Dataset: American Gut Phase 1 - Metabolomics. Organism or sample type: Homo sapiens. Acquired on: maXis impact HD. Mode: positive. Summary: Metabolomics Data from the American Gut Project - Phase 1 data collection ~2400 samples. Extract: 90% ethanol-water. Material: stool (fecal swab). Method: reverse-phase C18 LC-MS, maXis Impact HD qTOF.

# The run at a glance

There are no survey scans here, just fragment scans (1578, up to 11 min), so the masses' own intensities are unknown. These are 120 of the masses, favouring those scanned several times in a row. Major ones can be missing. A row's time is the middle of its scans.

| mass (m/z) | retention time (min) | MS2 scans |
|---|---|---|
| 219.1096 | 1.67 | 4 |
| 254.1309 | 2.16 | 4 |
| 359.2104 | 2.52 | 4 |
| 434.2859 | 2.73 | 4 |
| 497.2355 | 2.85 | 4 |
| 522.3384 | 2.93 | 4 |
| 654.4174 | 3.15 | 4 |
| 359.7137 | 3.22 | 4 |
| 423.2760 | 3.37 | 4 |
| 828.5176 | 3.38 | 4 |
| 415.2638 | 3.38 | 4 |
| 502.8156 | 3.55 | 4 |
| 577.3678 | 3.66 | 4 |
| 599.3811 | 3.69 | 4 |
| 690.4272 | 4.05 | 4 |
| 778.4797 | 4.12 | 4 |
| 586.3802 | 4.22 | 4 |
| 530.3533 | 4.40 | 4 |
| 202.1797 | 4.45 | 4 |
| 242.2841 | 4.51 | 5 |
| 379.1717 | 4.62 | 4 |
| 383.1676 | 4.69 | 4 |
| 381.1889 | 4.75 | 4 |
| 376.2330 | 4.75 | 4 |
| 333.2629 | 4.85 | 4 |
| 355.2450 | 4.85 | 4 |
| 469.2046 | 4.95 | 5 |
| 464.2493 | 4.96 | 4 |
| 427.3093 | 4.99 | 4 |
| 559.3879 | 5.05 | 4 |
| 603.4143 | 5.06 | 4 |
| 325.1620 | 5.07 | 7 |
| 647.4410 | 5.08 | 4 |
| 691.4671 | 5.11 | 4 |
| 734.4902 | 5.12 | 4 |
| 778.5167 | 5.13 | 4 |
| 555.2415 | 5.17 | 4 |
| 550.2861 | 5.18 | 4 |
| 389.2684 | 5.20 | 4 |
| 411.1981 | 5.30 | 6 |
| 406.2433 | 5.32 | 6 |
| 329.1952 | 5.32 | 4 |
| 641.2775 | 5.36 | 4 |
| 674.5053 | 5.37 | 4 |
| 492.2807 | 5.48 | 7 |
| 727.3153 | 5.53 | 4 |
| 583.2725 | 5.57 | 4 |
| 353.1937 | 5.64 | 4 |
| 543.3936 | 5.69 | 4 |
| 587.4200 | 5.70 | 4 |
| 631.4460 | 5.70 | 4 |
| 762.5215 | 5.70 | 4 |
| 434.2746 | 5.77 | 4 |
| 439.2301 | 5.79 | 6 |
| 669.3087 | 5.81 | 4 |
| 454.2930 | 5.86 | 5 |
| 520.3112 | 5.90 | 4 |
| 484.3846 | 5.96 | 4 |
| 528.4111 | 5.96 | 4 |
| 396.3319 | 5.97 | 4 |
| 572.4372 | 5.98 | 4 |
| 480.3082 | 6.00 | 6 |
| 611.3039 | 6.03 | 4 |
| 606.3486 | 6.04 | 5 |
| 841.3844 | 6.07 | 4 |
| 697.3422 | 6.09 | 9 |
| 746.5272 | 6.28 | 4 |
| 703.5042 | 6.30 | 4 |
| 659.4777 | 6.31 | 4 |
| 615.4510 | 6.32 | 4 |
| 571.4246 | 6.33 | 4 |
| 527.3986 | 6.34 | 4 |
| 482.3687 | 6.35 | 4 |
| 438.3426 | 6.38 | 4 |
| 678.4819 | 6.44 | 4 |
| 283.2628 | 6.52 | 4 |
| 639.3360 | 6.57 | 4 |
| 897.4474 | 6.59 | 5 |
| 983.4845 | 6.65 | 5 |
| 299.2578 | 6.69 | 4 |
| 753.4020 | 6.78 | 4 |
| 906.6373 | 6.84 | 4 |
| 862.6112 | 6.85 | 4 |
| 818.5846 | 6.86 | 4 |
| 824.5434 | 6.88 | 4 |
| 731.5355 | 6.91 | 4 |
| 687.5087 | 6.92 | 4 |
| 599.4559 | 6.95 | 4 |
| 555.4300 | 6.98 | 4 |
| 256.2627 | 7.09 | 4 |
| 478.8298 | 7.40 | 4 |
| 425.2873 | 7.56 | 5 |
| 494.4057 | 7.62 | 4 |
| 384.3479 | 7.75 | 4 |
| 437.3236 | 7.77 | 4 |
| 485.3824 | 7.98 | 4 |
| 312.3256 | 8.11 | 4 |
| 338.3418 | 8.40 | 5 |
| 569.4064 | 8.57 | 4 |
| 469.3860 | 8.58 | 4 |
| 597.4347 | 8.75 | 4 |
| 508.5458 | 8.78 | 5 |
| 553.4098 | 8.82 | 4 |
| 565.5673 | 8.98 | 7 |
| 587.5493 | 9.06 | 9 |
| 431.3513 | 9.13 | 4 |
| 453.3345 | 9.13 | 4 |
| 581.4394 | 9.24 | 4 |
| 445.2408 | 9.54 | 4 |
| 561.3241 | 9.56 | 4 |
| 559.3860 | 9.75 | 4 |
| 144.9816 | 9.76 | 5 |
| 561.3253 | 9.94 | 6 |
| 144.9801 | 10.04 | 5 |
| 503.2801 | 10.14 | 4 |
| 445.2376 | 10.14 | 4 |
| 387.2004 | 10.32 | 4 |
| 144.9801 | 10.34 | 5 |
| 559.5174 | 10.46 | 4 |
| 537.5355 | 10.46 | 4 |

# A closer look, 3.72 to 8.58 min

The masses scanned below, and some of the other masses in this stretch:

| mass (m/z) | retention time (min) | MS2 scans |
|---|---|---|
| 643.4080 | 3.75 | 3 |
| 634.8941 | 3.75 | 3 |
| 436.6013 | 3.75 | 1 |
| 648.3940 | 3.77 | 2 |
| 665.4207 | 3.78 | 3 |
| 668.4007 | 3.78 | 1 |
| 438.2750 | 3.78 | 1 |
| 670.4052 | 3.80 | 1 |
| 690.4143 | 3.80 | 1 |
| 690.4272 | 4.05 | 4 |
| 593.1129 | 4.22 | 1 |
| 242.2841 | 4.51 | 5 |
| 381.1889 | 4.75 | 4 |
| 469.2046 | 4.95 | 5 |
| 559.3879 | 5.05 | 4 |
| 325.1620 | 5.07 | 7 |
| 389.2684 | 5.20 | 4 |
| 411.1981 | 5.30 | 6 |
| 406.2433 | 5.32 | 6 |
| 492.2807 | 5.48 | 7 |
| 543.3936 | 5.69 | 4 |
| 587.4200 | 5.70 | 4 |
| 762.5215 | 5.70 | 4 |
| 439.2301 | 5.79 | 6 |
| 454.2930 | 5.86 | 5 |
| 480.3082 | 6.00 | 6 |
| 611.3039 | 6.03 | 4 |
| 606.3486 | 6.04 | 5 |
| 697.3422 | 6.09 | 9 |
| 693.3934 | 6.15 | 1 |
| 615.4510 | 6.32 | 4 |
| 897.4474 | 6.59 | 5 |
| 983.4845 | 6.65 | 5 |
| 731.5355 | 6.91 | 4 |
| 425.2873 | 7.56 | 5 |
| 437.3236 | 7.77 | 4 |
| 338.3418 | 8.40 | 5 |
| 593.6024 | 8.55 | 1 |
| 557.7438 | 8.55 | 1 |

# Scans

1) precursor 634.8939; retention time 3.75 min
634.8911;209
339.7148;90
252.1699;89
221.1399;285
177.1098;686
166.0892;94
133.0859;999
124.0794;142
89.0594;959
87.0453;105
By mass alone: 133.0859 C6H13O3+, 89.0594 C4H9O2+. Often a marker: 133.0859 (polyethylene glycol unit), 89.0594 (polyethylene glycol unit); isomers are possible. No formula scored well. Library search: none.

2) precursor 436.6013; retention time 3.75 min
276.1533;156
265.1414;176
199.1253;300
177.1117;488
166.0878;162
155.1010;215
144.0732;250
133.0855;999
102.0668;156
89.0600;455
By mass alone: 89.0600 C4H9O2+. Often a marker: 89.0600 (polyethylene glycol unit); isomers are possible. No formula scored well. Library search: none.

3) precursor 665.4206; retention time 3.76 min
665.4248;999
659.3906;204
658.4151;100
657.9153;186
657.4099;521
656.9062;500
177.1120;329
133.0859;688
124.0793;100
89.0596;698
Tentative composition C32H66KO11+. A better scan would help confirm this.

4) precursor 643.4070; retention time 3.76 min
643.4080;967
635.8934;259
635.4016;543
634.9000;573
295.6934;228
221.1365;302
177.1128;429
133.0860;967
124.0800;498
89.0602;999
Tentative composition C34H59O11+. A better scan would help confirm this.

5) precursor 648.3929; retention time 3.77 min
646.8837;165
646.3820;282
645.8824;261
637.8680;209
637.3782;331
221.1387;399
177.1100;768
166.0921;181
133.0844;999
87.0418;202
Tentative composition C32H58NO12+. A better scan would help confirm this. Some main peaks are unassigned, so the spectrum may be mixed.

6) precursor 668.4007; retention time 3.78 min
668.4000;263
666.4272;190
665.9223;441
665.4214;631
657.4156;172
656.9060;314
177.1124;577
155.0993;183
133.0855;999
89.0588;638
By mass alone: 89.0588 C4H9O2+. Often a marker: 89.0588 (polyethylene glycol unit); isomers are possible. No formula scored well. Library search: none.

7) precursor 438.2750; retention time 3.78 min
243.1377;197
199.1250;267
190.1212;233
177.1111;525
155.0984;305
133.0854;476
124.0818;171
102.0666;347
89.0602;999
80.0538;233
Tentative composition C26H36N3O3+.

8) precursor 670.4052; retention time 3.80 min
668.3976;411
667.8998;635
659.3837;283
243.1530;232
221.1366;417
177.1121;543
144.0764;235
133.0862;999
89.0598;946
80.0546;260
By mass alone: 133.0862 C6H13O3+, 89.0598 C4H9O2+. Often a marker: 133.0862 (polyethylene glycol unit), 89.0598 (polyethylene glycol unit); isomers are possible. No formula scored well. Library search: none.

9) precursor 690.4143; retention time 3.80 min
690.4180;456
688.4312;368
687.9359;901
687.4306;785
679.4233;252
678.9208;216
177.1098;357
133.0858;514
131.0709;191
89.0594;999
By mass alone: 131.0709 C6H11O3+, 89.0594 C4H9O2+. Often a marker: 89.0594 (polyethylene glycol unit); isomers are possible. No formula scored well. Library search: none.

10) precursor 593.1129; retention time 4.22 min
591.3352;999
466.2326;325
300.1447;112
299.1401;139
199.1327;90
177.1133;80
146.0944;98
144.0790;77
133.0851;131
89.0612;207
No formula scored well. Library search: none.

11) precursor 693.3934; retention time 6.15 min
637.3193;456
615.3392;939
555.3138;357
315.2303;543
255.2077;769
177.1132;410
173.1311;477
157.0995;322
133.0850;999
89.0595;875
By mass alone: 89.0595 C4H9O2+. Often a marker: 89.0595 (polyethylene glycol unit); isomers are possible. No formula scored well. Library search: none.

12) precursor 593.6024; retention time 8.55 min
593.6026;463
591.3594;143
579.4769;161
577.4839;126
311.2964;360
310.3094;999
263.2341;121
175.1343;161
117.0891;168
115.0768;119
No formula scored well. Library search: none.

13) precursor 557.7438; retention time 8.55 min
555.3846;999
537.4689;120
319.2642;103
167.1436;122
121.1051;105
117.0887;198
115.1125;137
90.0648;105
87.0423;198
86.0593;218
By mass alone: 167.1436 C11H19O+, 115.1125 C7H15O+, 86.0593 C4H8NO+. No formula scored well. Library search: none.

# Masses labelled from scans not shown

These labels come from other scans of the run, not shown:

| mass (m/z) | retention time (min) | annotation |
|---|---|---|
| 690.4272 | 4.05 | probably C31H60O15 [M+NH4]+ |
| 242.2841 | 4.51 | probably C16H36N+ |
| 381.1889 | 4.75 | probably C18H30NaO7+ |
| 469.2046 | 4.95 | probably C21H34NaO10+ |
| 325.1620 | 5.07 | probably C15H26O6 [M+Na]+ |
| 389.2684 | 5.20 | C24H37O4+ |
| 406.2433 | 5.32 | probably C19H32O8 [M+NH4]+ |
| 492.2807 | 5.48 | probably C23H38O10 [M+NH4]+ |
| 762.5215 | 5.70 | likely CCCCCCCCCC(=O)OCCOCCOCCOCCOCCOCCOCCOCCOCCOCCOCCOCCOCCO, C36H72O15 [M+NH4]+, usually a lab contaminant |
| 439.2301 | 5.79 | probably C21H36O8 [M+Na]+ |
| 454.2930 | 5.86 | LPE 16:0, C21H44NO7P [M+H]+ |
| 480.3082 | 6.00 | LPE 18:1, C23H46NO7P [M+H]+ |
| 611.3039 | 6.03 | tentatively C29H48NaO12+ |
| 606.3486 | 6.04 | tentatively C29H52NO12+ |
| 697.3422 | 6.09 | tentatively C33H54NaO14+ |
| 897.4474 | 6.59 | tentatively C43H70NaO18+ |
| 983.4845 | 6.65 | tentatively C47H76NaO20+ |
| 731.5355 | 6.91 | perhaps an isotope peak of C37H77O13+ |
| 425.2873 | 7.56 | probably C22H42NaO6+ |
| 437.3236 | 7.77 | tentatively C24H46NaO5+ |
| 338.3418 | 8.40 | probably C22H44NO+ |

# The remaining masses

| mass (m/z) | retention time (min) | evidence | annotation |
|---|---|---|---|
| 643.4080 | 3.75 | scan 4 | tentatively C34H59O11+, in a PEG-type series, so probably a contaminant |
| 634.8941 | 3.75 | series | probably a PEG-type polymer or detergent, in a series with steps of C2H4O |
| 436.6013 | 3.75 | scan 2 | unknown |
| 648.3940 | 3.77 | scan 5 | tentatively C32H58NO12+ (the spectrum may be mixed), in a PEG-type series, so probably a contaminant |
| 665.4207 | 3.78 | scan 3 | tentatively C32H66KO11+, in a PEG-type series, so probably a contaminant |
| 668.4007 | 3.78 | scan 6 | unknown |
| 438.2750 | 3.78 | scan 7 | tentatively C26H36N3O3+ |
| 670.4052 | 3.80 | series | probably a PEG-type polymer or detergent, in a series with steps of C2H4O |
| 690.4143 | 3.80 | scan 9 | unknown |
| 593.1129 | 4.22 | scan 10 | unknown |
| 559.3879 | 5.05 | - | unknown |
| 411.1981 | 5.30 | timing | probably [M+Na]+ of the molecule that gives 406.2433 (C19H32O8) |
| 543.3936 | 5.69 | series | probably a PEG-type polymer or detergent, in a series with steps of C2H4O |
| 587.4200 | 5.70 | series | probably a PEG-type polymer or detergent, in a series with steps of C2H4O |
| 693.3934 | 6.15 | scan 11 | unknown |
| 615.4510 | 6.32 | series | probably a PEG-type polymer or detergent, in a series with steps of C2H4O |
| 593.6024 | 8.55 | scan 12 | unknown |
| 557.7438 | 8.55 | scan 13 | unknown |

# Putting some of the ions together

- At 5.32 min, 2 masses probably come from one molecule, C19H32O8: 406.2433 [M+NH4]+ and 411.1981 [M+Na]+.